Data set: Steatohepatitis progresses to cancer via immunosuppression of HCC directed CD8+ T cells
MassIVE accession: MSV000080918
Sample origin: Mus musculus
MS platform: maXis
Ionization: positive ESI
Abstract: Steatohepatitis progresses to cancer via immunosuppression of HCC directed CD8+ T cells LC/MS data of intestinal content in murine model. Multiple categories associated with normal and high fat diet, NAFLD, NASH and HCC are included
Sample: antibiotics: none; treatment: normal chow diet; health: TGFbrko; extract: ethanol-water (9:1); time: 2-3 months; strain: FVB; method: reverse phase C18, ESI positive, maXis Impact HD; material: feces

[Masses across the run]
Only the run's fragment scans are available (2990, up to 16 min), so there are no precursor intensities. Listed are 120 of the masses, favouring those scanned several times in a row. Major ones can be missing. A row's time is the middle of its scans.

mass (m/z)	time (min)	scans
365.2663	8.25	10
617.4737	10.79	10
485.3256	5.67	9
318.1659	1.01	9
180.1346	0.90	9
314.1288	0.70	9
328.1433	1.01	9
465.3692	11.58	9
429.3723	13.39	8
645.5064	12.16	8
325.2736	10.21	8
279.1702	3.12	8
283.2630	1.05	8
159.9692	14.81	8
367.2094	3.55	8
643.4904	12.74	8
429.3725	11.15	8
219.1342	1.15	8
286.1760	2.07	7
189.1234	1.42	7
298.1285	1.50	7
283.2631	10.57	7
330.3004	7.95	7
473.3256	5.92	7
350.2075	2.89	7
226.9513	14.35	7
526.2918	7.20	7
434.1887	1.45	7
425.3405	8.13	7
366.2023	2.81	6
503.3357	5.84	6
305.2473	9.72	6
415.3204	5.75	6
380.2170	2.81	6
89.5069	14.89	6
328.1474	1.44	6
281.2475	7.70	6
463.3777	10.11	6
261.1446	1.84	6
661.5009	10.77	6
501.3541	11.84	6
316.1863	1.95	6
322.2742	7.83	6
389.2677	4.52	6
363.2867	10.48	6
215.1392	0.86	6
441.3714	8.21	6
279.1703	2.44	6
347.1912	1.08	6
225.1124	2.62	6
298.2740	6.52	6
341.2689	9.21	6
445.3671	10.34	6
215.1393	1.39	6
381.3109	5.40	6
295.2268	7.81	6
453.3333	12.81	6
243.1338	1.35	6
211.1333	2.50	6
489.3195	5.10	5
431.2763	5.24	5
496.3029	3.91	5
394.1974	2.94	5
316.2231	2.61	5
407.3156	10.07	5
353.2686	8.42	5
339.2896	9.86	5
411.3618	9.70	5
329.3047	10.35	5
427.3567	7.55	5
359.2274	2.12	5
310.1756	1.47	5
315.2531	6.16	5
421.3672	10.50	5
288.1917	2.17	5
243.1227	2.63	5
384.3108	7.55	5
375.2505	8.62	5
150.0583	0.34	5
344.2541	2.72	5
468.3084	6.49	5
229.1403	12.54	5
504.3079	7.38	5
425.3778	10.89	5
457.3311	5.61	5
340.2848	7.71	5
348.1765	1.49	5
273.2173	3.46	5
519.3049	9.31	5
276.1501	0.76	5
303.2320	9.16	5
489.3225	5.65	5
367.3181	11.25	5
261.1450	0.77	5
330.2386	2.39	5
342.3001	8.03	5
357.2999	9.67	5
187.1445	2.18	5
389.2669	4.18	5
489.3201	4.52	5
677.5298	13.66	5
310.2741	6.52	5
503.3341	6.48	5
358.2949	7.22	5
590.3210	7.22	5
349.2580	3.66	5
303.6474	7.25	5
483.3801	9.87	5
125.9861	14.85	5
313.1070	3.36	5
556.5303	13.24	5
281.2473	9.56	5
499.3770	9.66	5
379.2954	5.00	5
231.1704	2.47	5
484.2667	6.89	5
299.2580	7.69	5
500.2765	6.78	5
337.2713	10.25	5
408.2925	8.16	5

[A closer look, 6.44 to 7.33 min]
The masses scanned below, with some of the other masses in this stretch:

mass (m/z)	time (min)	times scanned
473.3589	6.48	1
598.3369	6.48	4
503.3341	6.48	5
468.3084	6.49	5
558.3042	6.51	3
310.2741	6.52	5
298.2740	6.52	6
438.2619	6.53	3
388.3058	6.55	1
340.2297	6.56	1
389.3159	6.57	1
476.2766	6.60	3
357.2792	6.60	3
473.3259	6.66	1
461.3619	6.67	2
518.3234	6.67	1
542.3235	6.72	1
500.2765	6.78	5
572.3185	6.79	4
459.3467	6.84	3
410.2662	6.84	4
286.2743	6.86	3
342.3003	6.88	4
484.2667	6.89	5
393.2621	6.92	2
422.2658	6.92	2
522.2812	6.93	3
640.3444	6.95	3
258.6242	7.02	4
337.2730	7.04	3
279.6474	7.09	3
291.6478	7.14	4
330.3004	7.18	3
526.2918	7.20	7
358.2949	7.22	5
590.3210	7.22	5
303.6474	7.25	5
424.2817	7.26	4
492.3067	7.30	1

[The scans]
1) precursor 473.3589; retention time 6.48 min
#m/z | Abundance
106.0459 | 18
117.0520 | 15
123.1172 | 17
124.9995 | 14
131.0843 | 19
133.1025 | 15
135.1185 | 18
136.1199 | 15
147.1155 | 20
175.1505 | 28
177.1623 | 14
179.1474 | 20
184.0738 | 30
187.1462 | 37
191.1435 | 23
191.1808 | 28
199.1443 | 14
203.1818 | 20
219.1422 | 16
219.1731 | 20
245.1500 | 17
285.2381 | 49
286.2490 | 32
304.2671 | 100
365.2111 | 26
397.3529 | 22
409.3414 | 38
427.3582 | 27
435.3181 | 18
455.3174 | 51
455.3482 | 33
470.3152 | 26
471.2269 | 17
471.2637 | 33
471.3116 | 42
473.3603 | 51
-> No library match. No formula scored well. Neutral losses: H2O to 455.3482. Low-mass fragments fit 123.1172 C9H15+.

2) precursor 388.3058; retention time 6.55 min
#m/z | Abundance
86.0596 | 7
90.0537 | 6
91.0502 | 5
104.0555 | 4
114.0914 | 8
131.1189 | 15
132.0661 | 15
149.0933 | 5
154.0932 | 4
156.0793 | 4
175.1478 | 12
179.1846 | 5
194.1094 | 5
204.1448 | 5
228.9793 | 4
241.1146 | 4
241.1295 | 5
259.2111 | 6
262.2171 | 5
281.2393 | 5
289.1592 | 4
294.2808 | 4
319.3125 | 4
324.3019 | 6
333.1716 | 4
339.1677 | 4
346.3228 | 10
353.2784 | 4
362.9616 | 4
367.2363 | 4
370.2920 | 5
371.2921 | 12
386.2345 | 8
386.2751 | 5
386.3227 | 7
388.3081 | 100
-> Tentative composition C21H42NO5+.

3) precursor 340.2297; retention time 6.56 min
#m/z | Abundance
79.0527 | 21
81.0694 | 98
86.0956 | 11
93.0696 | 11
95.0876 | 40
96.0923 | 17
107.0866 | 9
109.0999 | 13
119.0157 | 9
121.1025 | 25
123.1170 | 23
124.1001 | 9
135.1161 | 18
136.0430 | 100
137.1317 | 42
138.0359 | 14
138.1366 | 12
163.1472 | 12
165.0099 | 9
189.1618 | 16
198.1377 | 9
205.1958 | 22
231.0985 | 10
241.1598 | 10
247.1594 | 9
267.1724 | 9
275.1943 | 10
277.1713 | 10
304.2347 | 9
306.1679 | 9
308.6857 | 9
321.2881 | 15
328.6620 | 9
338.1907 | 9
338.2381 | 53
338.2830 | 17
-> Ion C19H34NO2S+, likely [M+H]+ of C19H33NO2S; structure open. Estimated probability 0.70.
Chance of each structure for C19H33NO2S [M+H]+: S-[(2E,6E)-farnesyl]-cysteine methyl ester, COC(=O)C(N)CSCC=C(C)CCC=C(C)CCC=C(C)C, p=0.20 | CC(C)=CCCC(C)=CCCC(C)=CCSCCC(N)C(=O)O, p=0.03 | something else, p=0.77
Peak assignments: 81.0694: C6H9+ | 86.0956: C5H12N+ | 93.0696: C7H9+ | 107.0866: C8H11+ | 119.0157: C4H7O2S+ | 123.1170: C9H15+ | 135.1161: C10H15+ | 136.0430: C4H10NO2S+ | 137.1317: C10H17+ | 205.1958: C15H25+

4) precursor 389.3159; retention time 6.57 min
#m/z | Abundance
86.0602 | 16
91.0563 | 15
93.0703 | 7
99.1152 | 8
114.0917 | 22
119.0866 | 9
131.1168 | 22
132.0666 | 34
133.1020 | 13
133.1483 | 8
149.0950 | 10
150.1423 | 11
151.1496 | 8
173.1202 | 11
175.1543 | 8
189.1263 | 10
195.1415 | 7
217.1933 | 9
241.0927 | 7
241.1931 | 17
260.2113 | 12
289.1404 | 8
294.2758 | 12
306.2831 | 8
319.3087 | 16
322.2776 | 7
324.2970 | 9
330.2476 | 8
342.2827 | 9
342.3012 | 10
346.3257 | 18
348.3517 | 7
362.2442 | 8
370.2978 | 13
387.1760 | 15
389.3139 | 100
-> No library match. No formula scored well. Low-mass fragments fit 133.1020 C10H13+, 114.0917 C6H12NO+, 93.0703 C7H9+, 86.0602 C4H8NO+.

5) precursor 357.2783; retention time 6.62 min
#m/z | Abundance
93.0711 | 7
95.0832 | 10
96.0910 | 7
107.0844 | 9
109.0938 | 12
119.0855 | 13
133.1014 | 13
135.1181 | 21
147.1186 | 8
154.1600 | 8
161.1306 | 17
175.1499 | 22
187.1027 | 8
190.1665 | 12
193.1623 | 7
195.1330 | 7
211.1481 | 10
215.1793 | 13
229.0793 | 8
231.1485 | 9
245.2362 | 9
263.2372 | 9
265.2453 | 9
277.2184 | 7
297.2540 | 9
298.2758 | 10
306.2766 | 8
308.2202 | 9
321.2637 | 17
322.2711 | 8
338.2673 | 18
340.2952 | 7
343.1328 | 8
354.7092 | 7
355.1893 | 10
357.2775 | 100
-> Tentative composition C24H37O2+.

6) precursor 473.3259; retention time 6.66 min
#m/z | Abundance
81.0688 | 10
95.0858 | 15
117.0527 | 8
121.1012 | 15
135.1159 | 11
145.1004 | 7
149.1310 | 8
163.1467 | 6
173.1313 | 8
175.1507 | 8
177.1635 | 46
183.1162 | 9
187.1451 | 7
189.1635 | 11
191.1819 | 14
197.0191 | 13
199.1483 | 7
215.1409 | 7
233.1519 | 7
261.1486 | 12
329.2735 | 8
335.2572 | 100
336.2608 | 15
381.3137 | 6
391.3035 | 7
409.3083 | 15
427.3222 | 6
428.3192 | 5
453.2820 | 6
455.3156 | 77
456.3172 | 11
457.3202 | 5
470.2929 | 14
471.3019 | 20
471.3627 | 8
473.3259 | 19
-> The ion is C29H45O5+. May be an in-source fragment. Estimated probability 0.97.
Peak assignments: 95.0858: C7H11+ | 121.1012: C9H13+ | 145.1004: C11H13+ | 177.1635: C13H21+ | 183.1162: C14H15+ | 189.1635: C14H21+ | 199.1483: C15H19+ | 261.1486: C16H21O3+ | 335.2572: C21H35O3+ | 381.3137: C27H41O+ (loss of C2H4O4) | 409.3083: C28H41O2+ (loss of CH2O2 + H2O) | 427.3222: C28H43O3+ (loss of CH2O2) | 455.3156: C29H43O4+ (loss of H2O) | 473.3259: C29H45O5+ precursor

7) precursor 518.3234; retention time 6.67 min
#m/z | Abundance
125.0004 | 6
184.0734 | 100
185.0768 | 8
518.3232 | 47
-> Probably LPC 18:3, C26H48NO7P, as [M+H]+. Estimated probability 0.85.
Peak assignments: 125.0004: C2H6O4P+ | 184.0734: C5H15NO4P+ | 518.3232: C26H49NO7P+ precursor

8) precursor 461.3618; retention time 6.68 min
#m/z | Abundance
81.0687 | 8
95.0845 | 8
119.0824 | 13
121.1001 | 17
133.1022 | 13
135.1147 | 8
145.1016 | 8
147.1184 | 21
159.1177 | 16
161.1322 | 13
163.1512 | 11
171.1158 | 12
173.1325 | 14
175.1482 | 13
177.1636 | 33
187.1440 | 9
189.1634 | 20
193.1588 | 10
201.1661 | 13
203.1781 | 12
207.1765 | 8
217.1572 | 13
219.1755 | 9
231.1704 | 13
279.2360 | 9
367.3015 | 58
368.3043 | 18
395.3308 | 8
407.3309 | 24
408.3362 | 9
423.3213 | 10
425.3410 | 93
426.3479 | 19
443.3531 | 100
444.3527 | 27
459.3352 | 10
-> The ion is C29H49O4+. Estimated probability 1.00.
Peak assignments: 133.1022: C10H13+ | 145.1016: C11H13+ | 159.1177: C12H15+ | 161.1322: C12H17+ | 173.1325: C13H17+ | 175.1482: C13H19+ | 177.1636: C13H21+ | 189.1634: C14H21+ | 193.1588: C13H21O+ | 219.1755: C15H23O+ | 367.3015: C26H39O+ | 395.3308: C28H43O+ | 407.3309: C29H43O+ (loss of 3 H2O) | 425.3410: C29H45O2+ (loss of 2 H2O) | 426.3479: C29H46O2+• | 443.3531: C29H47O3+ (loss of H2O)

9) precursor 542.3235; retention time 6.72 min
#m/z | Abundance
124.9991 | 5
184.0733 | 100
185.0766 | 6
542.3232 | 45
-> The ion is C28H49NO7P+. Estimated probability 1.00. Class: Glycerophospholipids.
Peak assignments: 124.9991: C2H6O4P+ | 184.0733: C5H15NO4P+ | 542.3232: C28H49NO7P+ precursor

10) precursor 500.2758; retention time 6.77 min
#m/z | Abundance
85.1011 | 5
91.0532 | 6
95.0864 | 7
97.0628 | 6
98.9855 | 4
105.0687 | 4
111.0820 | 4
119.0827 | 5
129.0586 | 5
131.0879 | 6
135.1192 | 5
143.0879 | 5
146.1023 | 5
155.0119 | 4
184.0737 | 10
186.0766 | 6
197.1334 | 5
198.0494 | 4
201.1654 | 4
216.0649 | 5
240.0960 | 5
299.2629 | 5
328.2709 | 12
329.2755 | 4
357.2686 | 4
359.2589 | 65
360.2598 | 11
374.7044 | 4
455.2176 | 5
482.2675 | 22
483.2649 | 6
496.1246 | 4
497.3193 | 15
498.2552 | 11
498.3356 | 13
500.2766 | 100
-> Tentative composition C25H43NO7P+. Estimated probability 0.65. Class: Glycerophospholipids.
Peak assignments: 85.1011: C6H13+ | 95.0864: C7H11+ | 184.0737: C5H15NO4P+ | 186.0766: C8H12NO4+ | 197.1334: C15H17+ | 216.0649: C12H10NO3+ | 359.2589: C23H35O3+ | 455.2176: C23H36O7P+ (loss of C2H7N) | 482.2675: C25H41NO6P+ (loss of H2O) | 500.2766: C25H43NO7P+ precursor

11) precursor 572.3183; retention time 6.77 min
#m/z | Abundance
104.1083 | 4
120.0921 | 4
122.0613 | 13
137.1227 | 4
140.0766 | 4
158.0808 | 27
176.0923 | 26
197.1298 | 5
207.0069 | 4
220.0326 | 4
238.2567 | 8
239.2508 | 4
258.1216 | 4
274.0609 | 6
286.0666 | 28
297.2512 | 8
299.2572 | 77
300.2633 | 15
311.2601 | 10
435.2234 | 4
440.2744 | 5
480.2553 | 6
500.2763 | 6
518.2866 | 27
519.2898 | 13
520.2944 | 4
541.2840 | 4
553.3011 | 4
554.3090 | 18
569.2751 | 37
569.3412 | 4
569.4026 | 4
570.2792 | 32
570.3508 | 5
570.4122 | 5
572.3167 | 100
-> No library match. No formula scored well. Neutral losses: H2O to 554.3090, 3 H2O to 518.2866.

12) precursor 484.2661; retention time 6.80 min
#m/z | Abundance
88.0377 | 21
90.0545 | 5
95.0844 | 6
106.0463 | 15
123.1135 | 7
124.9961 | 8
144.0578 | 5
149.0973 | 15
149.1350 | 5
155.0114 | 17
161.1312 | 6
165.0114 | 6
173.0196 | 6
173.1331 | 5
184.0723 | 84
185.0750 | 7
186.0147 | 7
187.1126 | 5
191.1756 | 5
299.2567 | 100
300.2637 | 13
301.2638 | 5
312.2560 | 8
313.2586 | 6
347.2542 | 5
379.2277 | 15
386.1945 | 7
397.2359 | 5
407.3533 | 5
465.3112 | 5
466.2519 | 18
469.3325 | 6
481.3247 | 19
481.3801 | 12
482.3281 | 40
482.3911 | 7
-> Probably LPS 15:0, C21H42NO9P, as [M+H]+. This scan alone may not settle the call. Estimated probability 0.71.
Peak assignments: 90.0545: C3H8NO2+ | 155.0114: C3H8O5P+ | 173.1331: C13H17+ | 187.1126: C13H15O+ | 299.2567: C18H35O3+ | 386.1945: C15H33NO8P+ (loss of C6H10O) | 397.2359: C18H38O7P+ (loss of C3H5NO2)

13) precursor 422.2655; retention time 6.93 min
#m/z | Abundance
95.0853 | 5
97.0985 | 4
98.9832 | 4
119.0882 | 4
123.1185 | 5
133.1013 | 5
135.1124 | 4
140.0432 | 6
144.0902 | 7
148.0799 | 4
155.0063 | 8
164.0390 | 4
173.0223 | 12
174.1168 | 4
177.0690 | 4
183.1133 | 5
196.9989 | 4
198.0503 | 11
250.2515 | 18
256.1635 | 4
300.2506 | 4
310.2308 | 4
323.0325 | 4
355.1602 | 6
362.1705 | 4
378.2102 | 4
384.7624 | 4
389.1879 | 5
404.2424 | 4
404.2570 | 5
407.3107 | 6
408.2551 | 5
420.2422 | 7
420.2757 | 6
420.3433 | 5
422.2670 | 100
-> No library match. No formula scored well. Neutral losses: H2O to 404.2570. Low-mass fragments fit 135.1124 C5H15N2O2+, 133.1013 C10H13+, 95.0853 C7H11+.

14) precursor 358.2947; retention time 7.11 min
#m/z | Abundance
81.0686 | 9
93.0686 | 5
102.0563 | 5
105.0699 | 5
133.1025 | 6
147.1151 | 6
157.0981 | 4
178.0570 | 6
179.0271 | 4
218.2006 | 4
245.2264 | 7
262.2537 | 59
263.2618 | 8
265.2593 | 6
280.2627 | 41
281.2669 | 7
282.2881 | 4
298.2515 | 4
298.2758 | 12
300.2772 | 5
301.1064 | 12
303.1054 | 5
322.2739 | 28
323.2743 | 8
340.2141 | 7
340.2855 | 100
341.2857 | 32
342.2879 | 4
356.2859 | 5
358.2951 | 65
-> The ion is C20H40NO4+. Estimated probability 1.00.
Peak assignments: 105.0699: C8H9+ | 245.2264: C18H29+ | 262.2537: C18H32N+ | 280.2627: C18H34NO+ (loss of C2H6O3) | 298.2758: C18H36NO2+ (loss of C2H4O2) | 322.2739: C20H36NO2+ (loss of 2 H2O) | 340.2855: C20H38NO3+ (loss of H2O) | 358.2951: C20H40NO4+ precursor

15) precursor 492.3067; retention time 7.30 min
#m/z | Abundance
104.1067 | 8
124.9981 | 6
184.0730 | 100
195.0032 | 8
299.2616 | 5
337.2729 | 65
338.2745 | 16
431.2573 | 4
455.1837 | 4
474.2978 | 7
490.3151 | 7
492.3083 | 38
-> Level 3: LPC 16:2 | C24H46NO7P | [M+H]+.
Peak assignments: 104.1067: C5H14NO+ | 184.0730: C5H15NO4P+ | 337.2729: C21H37O3+ | 431.2573: C22H40O6P+ (loss of C2H7NO) | 474.2978: C24H45NO6P+ (loss of H2O) | 492.3083: C24H47NO7P+ precursor

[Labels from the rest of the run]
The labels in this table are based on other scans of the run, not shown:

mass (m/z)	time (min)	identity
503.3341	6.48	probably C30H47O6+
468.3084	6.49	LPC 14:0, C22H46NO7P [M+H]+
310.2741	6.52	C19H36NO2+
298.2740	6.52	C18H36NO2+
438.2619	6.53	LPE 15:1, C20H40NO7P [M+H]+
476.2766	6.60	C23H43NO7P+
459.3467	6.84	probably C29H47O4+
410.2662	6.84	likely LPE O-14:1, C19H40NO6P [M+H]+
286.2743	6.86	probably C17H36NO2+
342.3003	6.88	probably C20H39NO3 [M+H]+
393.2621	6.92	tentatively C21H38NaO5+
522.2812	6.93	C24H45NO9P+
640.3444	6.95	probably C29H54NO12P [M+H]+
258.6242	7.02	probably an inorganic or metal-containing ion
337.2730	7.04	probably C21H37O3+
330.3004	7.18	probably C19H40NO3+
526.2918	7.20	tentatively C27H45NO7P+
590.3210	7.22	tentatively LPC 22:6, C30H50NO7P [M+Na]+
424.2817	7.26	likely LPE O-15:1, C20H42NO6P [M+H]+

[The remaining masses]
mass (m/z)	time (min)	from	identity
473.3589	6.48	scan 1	unassigned
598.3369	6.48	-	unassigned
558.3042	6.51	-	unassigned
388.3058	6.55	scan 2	tentatively C21H42NO5+
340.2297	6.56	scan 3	probably C19H33NO2S [M+H]+
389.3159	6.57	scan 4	unassigned
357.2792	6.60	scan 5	tentatively C24H37O2+
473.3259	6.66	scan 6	C29H45O5+
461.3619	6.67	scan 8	C29H49O4+
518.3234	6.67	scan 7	likely LPC 18:3, C26H48NO7P [M+H]+
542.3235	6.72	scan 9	C28H49NO7P+
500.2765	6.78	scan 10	tentatively C25H43NO7P+
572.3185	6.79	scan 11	unassigned
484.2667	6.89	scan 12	likely LPS 15:0, C21H42NO9P [M+H]+
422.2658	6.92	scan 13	unassigned
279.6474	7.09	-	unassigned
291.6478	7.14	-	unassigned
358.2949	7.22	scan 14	C20H40NO4+
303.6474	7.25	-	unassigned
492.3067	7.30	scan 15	LPC 16:2, C24H46NO7P [M+H]+